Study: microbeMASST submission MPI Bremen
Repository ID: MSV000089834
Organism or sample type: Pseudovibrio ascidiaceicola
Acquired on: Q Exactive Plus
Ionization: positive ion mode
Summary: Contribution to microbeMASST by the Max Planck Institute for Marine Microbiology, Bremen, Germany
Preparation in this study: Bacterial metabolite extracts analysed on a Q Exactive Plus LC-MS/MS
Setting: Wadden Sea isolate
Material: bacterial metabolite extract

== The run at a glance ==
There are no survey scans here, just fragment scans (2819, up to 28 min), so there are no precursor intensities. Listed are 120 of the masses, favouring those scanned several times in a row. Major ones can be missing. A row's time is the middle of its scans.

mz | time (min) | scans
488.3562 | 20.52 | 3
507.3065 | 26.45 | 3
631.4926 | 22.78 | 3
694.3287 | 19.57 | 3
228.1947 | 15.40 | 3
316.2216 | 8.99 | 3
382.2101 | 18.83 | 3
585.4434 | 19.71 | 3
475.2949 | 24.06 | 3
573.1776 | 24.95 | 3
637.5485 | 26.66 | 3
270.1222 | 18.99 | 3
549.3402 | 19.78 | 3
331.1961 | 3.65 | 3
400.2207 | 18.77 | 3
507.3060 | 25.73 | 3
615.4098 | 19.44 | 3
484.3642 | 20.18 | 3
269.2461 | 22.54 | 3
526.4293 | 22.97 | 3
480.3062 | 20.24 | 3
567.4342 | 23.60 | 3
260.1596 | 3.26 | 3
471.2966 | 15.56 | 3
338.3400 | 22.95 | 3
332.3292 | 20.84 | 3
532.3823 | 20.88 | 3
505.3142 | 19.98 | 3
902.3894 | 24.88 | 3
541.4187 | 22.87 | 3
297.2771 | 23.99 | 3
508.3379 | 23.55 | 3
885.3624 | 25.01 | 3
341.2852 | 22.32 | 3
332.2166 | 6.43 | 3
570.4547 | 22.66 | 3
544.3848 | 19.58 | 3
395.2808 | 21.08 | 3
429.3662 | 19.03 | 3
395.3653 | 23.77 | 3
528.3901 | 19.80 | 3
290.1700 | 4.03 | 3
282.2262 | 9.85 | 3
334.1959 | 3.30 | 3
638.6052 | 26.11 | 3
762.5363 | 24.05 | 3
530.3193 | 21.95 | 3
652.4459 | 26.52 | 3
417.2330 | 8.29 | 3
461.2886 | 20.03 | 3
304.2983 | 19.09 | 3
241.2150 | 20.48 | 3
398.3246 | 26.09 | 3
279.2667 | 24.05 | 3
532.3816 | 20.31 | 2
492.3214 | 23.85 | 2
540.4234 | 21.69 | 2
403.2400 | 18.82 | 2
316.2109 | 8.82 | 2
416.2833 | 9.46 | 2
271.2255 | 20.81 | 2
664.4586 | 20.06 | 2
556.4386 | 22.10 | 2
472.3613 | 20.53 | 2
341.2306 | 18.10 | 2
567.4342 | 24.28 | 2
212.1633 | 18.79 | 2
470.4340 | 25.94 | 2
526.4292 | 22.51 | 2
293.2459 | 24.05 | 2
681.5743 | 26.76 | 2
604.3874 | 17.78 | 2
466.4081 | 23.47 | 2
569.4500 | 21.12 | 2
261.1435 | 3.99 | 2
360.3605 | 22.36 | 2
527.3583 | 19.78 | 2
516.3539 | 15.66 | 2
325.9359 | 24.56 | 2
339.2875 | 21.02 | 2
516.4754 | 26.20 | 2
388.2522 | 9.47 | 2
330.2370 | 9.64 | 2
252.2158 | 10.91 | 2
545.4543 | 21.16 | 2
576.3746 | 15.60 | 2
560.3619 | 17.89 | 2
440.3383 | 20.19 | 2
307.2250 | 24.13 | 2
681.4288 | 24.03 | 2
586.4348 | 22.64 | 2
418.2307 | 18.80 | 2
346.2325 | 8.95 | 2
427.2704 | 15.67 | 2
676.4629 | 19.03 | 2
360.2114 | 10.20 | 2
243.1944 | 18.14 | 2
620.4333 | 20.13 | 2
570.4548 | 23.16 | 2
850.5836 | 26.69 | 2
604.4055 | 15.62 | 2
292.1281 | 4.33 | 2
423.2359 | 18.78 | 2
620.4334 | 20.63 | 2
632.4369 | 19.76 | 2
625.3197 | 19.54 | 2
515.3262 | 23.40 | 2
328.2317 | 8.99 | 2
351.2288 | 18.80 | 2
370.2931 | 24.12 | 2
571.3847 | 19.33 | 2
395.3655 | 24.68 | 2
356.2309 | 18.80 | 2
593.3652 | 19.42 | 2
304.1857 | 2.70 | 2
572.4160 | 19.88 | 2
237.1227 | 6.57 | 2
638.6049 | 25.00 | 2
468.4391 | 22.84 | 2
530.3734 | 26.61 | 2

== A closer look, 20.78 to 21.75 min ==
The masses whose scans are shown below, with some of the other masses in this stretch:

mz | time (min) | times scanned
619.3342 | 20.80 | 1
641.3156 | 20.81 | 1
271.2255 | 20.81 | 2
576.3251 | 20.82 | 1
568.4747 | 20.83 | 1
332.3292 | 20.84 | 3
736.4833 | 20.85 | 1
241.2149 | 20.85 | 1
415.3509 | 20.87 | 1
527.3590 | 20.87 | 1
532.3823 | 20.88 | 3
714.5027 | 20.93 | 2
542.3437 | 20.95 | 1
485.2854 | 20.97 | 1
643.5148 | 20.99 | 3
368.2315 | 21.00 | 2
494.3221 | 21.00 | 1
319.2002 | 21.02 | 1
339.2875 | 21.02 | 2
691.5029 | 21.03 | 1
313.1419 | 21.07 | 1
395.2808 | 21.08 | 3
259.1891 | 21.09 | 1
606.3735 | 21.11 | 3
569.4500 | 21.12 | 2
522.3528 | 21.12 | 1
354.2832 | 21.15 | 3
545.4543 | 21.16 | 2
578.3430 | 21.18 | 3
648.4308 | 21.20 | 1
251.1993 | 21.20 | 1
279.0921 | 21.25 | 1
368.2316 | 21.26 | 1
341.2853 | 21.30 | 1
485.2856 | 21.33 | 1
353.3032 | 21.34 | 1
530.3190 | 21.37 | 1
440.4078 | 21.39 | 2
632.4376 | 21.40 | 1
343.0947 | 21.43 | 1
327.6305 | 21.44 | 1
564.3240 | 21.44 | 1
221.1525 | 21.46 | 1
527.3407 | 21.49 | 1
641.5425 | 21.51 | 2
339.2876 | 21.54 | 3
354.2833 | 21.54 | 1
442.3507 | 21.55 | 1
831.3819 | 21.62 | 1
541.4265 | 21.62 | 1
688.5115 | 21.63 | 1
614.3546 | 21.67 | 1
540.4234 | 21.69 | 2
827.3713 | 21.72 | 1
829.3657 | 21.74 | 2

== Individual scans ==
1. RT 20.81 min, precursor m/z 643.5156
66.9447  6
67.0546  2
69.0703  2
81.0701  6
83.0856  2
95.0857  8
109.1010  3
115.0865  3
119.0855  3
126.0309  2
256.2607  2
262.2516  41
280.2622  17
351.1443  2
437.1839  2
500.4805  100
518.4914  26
[M+H]+ of C36H71N2O5P; a weak lead is CCCCCCCCCC=CCCC=CC(O)C(COP(=O)(O)CCN)NC(=O)CCCCCCCCCCCCCCC or something close to it.
Structure candidates for C36H71N2O5P [M+H]+, most likely first: CCCCCCCCCC=CCCC=CC(O)C(COP(=O)(O)CCN)NC(=O)CCCCCCCCCCCCCCC, p=31%; other, p=69%
Peak formulas, by exact mass: 518.4914: C34H64NO2+; 500.4805: C34H62NO+; 280.2622: C18H34NO+; 262.2516: C18H32N+; 95.0857: C7H11+; 81.0701: C6H9+

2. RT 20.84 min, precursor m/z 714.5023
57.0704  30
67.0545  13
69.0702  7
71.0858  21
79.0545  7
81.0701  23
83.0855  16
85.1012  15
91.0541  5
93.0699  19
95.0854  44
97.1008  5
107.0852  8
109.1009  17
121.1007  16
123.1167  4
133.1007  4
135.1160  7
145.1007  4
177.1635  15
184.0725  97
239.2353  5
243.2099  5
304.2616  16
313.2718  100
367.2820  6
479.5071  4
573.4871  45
The ion is C39H73NO8P+.
Peak formulas, by exact mass: 573.4871: C37H65O4+; 243.2099: C18H27+; 184.0725: C5H15NO4P+; 177.1635: C13H21+; 135.1160: C10H15+; 123.1167: C9H15+; 121.1007: C9H13+; 109.1009: C8H13+; 107.0852: C8H11+; 97.1008: C7H13+; 95.0854: C7H11+; 93.0699: C7H9+; 91.0541: C7H7+; 85.1012: C6H13+; 83.0855: C6H11+; 81.0701: C6H9+; 79.0545: C6H7+; 71.0858: C5H11+; 69.0702: C5H9+; 67.0545: C5H7+; 57.0704: C4H9+

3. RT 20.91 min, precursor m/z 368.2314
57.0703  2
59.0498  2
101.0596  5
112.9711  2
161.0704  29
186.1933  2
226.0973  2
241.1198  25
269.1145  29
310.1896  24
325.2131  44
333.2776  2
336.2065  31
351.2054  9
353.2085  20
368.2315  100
Likely formula C22H29N3O2 ([M+H]+, ion C22H30N3O2+).
Structure candidates for C22H29N3O2 [M+H]+, most likely first: CCCCCCCc1c(C)[nH]c(C=C2N=C(c3ccc[nH]3)C=C2O)c1OC (in silico), p=14%; CCCCCCCc1c(C)[nH]c(C=C2N=C(c3ccc[nH]3)C=C2OC)c1O (in silico), p=3%; other, p=83%
Peak formulas, by exact mass: 368.2315: precursor; 353.2085: C21H27N3O2+•; 351.2054: C22H27N2O2+; 336.2065: C21H26N3O+; 325.2131: C20H27N3O+•; 310.1896: C19H24N3O+; 269.1145: C15H15N3O2+•; 241.1198: C14H15N3O+•; 226.0973: C13H12N3O+; 161.0704: C9H9N2O+; 101.0596: C5H9O2+; 59.0498: C3H7O+; 57.0703: C4H9+

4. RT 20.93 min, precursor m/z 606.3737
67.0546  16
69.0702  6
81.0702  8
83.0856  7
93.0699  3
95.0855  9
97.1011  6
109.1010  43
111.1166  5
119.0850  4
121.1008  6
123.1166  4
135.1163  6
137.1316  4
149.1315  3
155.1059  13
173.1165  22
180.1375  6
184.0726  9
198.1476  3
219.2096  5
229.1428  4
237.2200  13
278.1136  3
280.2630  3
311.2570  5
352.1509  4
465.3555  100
The ion is C30H57NO9P+.
Peak formulas, by exact mass: 465.3555: C28H49O5+; 352.1509: C14H27NO7P+; 311.2570: C19H35O3+; 237.2200: C16H29O+; 229.1428: C12H21O4+; 219.2096: C16H27+; 184.0726: C5H15NO4P+; 180.1375: C11H18NO+; 173.1165: C9H17O3+; 155.1059: C9H15O2+; 135.1163: C10H15+; 121.1008: C9H13+; 111.1166: C8H15+; 109.1010: C8H13+; 97.1011: C7H13+; 95.0855: C7H11+; 83.0856: C6H11+; 81.0702: C6H9+; 69.0702: C5H9+; 67.0546: C5H7+

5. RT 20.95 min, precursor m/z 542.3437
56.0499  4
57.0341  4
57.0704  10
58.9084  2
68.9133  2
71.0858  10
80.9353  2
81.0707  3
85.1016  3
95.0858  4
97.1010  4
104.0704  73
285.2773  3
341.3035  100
Small ions: 104.0704 C4H10NO2+, 71.0858 C5H11+, 57.0704 C4H9+. Formula candidates: C32H48NO6+, score 0.24; C25H53NO9P+, score 0.24.

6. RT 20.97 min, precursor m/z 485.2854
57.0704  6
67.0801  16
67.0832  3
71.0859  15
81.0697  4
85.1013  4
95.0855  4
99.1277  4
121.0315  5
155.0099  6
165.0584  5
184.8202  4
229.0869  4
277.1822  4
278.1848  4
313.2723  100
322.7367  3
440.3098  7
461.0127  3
Probably LPG 16:0, C22H45O9P, as [M+H]+.
Peak formulas, by exact mass: 313.2723: C19H37O3+; 155.0099: C3H8O5P+; 95.0855: C7H11+; 71.0859: C5H11+; 57.0704: C4H9+

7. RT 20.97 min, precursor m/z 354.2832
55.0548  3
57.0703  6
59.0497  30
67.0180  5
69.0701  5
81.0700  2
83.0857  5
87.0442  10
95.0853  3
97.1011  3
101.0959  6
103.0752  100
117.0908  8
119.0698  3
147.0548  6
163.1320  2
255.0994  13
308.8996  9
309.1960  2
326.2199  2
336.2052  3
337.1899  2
Likely formula C17H36O6 ([M+NH4]+, ion C17H40NO6+).
Structure candidates for C17H36O6 [M+NH4]+, most likely first: CCCCOCCOCCOCOCCOCCOCCCC, p=33%; other, p=67%
Peak formulas, by exact mass: 117.0908: C6H13O2+; 103.0752: C5H11O2+; 101.0959: C6H13O+; 87.0442: C4H7O2+; 83.0857: C6H11+; 69.0701: C5H9+; 67.0180: C4H3O+; 59.0497: C3H7O+; 57.0703: C4H9+

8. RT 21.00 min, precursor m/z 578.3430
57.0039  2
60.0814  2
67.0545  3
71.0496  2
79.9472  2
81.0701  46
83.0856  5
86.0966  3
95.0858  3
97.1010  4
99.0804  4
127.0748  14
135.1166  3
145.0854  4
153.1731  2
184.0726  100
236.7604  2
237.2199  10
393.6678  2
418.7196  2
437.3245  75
The ion is C28H53NO9P+.
Peak formulas, by exact mass: 437.3245: C26H45O5+; 237.2199: C16H29O+; 184.0726: C5H15NO4P+; 127.0748: C7H11O2+; 99.0804: C6H11O+; 83.0856: C6H11+; 81.0701: C6H9+

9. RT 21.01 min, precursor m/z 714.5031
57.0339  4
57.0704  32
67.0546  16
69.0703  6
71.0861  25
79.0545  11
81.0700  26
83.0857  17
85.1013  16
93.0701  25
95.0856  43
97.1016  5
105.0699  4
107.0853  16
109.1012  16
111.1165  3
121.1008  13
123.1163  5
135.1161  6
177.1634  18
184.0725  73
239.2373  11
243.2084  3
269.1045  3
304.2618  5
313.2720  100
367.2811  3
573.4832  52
The ion is C39H73NO8P+.
Peak formulas, by exact mass: 313.2720: C19H37O3+; 304.2618: C20H34NO+; 239.2373: C16H31O+; 184.0725: C5H15NO4P+; 177.1634: C13H21+; 135.1161: C10H15+; 123.1163: C9H15+; 121.1008: C9H13+; 109.1012: C8H13+; 107.0853: C8H11+; 97.1016: C7H13+; 95.0856: C7H11+; 93.0701: C7H9+; 85.1013: C6H13+; 83.0857: C6H11+; 81.0700: C6H9+; 79.0545: C6H7+; 71.0861: C5H11+; 69.0703: C5H9+; 67.0546: C5H7+; 57.0704: C4H9+

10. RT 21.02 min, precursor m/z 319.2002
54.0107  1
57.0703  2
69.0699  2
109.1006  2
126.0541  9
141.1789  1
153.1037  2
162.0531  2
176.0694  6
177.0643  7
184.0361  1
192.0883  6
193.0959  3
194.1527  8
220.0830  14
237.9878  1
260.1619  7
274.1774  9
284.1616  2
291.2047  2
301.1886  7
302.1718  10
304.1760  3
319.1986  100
Small ions: 109.1006 C8H13+, 69.0699 C5H9+, 57.0703 C4H9+.

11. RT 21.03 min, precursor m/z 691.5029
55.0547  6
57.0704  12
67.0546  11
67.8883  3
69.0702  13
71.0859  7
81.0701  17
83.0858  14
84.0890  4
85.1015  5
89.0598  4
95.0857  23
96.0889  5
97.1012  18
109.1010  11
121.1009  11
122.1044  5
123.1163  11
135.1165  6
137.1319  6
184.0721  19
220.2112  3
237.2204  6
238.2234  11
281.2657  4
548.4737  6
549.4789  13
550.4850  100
Formula candidates: C41H72O6P+, score 0.67. If right, neutral C41H71O6P, [M+H]+. Under C41H72O6P+: assigned product ions: 237.2204 C16H29O+, 137.1319 C10H17+, 135.1165 C10H15+, 123.1163 C9H15+, 121.1009 C9H13+, 109.1010 C8H13+, 97.1012 C7H13+, 95.0857 C7H11+, 85.1015 C6H13+, 83.0858 C6H11+, 81.0701 C6H9+, 71.0859 C5H11+, 69.0702 C5H9+, 67.0546 C5H7+, 57.0704 C4H9+, 55.0547 C4H7+.

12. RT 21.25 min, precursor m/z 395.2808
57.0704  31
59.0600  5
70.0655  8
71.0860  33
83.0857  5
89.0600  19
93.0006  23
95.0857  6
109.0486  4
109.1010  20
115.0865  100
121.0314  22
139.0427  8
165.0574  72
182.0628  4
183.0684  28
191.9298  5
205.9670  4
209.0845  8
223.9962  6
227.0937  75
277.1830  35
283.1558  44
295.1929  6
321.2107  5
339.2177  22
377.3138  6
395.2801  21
Small ions: 115.0865 C5H11N2O+, 109.1010 C8H13+, 95.0857 C7H11+, 89.0600 C4H9O2+, 83.0857 C6H11+, 71.0860 C5H11+, 70.0655 C4H8N+. Often a marker: 89.0600 (polyethylene glycol unit); isomers are possible.

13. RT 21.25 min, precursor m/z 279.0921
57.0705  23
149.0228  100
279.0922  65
Ion formula probably C18H16OP+. Much of the strong signal is not assigned to this ion.

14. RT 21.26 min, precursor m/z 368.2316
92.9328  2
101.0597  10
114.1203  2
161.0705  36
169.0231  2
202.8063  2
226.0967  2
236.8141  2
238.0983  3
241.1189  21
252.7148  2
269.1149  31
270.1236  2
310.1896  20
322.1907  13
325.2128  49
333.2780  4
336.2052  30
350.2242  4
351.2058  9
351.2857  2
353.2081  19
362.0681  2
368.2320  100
Likely formula C22H29N3O2 ([M+H]+, ion C22H30N3O2+).
Structure candidates for C22H29N3O2 [M+H]+, most likely first: CCCCCCCc1c(C)[nH]c(C=C2N=C(c3ccc[nH]3)C=C2O)c1OC (in silico), p=14%; CCCCCCCc1c(C)[nH]c(C=C2N=C(c3ccc[nH]3)C=C2OC)c1O (in silico), p=3%; other, p=83%
Peak formulas, by exact mass: 368.2320: precursor; 353.2081: C21H27N3O2+•; 351.2058: C22H27N2O2+; 336.2052: C21H26N3O+; 322.1907: C20H24N3O+; 310.1896: C19H24N3O+; 270.1236: C15H16N3O2+; 269.1149: C15H15N3O2+•; 226.0967: C13H12N3O+; 161.0705: C9H9N2O+; 101.0597: C5H9O2+

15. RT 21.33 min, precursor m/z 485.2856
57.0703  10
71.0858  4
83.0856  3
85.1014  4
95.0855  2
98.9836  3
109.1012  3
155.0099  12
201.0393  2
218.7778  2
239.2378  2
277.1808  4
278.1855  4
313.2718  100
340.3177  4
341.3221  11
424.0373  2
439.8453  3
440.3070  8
A weak lead: LPG 16:0, C22H45O9P, [M+H]+.
Peak formulas, by exact mass: 313.2718: C19H37O3+; 155.0099: C3H8O5P+; 71.0858: C5H11+; 57.0703: C4H9+

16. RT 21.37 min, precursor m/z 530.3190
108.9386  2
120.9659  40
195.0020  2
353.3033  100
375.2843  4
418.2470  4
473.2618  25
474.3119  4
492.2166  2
Likely formula C25H50NO7P ([M+Na]+, ion C25H50NNaO7P+).
Structure candidates for C25H50NO7P [M+Na]+, most likely first: CCCCCCCCCC=CCCCCCCCC(=O)OCC(O)COP(=O)(O)OCCNC (in silico), p=15%; CCCCCCC1CC1CCCCCCCCCC(=O)OCC(O)COP(=O)(O)OCCNC (in silico), p=4%; other, p=81%
Peak formulas, by exact mass: 473.2618: C22H43NaO7P+

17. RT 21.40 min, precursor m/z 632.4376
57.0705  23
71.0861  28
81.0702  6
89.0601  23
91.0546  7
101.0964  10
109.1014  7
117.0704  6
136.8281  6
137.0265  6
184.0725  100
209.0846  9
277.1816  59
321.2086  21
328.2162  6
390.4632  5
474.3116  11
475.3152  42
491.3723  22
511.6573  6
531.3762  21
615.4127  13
Neutral losses: NH3 to 615.4127. Small ions: 109.1014 C8H13+, 101.0964 C6H13O+, 91.0546 C7H7+, 89.0601 C4H9O2+, 81.0702 C6H9+. Often a marker: 89.0601 (polyethylene glycol unit); isomers are possible.

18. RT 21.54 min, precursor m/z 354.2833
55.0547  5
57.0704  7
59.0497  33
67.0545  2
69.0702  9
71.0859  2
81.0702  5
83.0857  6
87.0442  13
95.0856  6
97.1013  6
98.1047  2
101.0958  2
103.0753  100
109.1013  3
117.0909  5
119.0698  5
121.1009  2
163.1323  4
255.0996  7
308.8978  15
Likely formula C17H36O6 ([M+NH4]+, ion C17H40NO6+). Likely class: Organooxygen compounds.
Structure candidates for C17H36O6 [M+NH4]+, most likely first: CCCCOCCOCCOCOCCOCCOCCCC, p=33%; other, p=67%
Peak formulas, by exact mass: 163.1323: C8H19O3+; 119.0698: C5H11O3+; 117.0909: C6H13O2+; 103.0753: C5H11O2+; 97.1013: C7H13+; 95.0856: C7H11+; 87.0442: C4H7O2+; 83.0857: C6H11+; 81.0702: C6H9+; 69.0702: C5H9+; 59.0497: C3H7O+; 57.0704: C4H9+; 55.0547: C4H7+

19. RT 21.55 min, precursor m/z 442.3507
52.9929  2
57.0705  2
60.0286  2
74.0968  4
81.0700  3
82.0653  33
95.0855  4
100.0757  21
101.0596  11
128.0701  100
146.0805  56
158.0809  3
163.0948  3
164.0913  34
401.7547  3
Ion formula probably C25H48NO5+.
Peak formulas, by exact mass: 164.0913: C6H14NO4+; 146.0805: C6H12NO3+; 128.0701: C6H10NO2+; 101.0596: C5H9O2+; 100.0757: C5H10NO+; 82.0653: C5H8N+; 74.0968: C4H12N+

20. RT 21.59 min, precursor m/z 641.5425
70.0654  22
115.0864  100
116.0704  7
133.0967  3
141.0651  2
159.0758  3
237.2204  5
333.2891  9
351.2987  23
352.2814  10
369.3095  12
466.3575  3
Likely formula C37H72N2O6 ([M+H]+, ion C37H73N2O6+). Likely class: Carboxylic acids and derivatives.
Structure candidates for C37H72N2O6 [M+H]+, most likely first: CCCCCCCCCCCCCC(O)CC(=O)OC(CCCCCCCCCCCCC)CC(=O)NC(CCCN)C(=O)O (in silico), p=12%; CC(C)CCCCCCCCCCC(O)CC(=O)OC(CCCCCCCCCCC(C)C)CC(=O)NC(CCCN)C(=O)O (in silico), p=5%; other, p=83%
Peak formulas, by exact mass: 369.3095: C21H41N2O3+; 351.2987: C21H39N2O2+; 333.2891: C21H37N2O+; 237.2204: C16H29O+; 116.0704: C5H10NO2+; 115.0864: C5H11N2O+; 70.0654: C4H8N+

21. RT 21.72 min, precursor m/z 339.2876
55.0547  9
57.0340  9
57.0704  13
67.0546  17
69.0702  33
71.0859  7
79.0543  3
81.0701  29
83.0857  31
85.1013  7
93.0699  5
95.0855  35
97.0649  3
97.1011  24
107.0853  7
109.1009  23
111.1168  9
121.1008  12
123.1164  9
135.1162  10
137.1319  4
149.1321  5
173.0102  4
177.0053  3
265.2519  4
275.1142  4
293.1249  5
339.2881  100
The ion is C21H39O3+.
Peak formulas, by exact mass: 339.2881: precursor; 265.2519: C18H33O+; 149.1321: C11H17+; 137.1319: C10H17+; 135.1162: C10H15+; 123.1164: C9H15+; 121.1008: C9H13+; 111.1168: C8H15+; 109.1009: C8H13+; 107.0853: C8H11+; 97.1011: C7H13+; 97.0649: C6H9O+; 95.0855: C7H11+; 93.0699: C7H9+; 85.1013: C6H13+; 83.0857: C6H11+; 81.0701: C6H9+; 79.0543: C6H7+; 71.0859: C5H11+; 69.0702: C5H9+; 67.0546: C5H7+; 57.0704: C4H9+; 57.0340: C3H5O+; 55.0547: C4H7+

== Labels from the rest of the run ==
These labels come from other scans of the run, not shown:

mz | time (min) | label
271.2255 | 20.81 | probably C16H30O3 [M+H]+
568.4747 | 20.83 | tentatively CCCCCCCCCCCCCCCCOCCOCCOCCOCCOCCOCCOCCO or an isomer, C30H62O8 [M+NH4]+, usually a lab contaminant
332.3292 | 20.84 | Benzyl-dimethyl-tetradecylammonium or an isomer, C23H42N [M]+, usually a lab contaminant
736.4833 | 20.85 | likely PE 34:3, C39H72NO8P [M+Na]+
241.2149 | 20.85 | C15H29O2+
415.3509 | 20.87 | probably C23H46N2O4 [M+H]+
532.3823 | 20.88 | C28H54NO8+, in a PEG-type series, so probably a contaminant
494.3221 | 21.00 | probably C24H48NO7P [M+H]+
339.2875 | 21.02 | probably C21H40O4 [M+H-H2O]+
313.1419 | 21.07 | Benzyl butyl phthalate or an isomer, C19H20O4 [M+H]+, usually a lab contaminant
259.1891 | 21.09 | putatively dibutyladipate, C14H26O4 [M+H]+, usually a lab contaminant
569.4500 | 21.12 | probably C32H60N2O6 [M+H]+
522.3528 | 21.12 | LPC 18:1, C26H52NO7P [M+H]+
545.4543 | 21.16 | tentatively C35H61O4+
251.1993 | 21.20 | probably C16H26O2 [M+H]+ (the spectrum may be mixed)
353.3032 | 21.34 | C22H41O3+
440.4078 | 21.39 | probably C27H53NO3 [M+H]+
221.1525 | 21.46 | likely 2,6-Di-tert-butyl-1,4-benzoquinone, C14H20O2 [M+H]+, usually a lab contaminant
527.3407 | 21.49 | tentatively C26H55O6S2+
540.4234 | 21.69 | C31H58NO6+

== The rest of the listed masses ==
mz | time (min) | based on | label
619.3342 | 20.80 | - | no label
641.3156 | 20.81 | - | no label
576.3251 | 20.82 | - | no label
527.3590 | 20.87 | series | likely a PEG-type polymer or detergent, one of a series with steps of C2H4O
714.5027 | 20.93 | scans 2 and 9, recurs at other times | C39H73NO8P+ (perhaps background, or a peak's tail)
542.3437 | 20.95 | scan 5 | no label
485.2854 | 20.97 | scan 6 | likely LPG 16:0, C22H45O9P [M+H]+
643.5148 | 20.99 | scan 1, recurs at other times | tentatively CCCCCCCCCC=CCCC=CC(O)C(COP(=O)(O)CCN)NC(=O)CCCCCCCCCCCCCCC or an isomer, C36H71N2O5P [M+H]+ (perhaps background, or a peak's tail)
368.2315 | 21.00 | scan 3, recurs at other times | probably C22H29N3O2 [M+H]+ (perhaps background, or a peak's tail)
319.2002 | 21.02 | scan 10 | no label
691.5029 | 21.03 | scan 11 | no label
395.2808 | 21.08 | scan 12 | no label
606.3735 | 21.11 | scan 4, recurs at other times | C30H57NO9P+ (perhaps background, or a peak's tail)
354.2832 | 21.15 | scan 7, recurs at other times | probably C17H36O6 [M+NH4]+ (perhaps background, or a peak's tail)
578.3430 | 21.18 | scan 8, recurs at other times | C28H53NO9P+ (perhaps background, or a peak's tail)
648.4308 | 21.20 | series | likely a PEG-type polymer or detergent, one of a series with steps of C2H4O
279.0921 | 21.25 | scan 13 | tentatively C18H16OP+ (the spectrum may be mixed)
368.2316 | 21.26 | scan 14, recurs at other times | probably C22H29N3O2 [M+H]+ (perhaps background, or a peak's tail)
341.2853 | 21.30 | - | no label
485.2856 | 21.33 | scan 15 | tentatively LPG 16:0, C22H45O9P [M+H]+
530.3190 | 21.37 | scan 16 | probably C25H50NO7P [M+Na]+
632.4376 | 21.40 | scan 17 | no label
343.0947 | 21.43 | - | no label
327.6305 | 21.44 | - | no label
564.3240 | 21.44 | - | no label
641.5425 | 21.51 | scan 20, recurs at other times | probably C37H72N2O6 [M+H]+ (perhaps background, or a peak's tail)
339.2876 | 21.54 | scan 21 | C21H39O3+
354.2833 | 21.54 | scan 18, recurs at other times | probably C17H36O6 [M+NH4]+ (perhaps background, or a peak's tail)
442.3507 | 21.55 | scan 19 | tentatively C25H48NO5+
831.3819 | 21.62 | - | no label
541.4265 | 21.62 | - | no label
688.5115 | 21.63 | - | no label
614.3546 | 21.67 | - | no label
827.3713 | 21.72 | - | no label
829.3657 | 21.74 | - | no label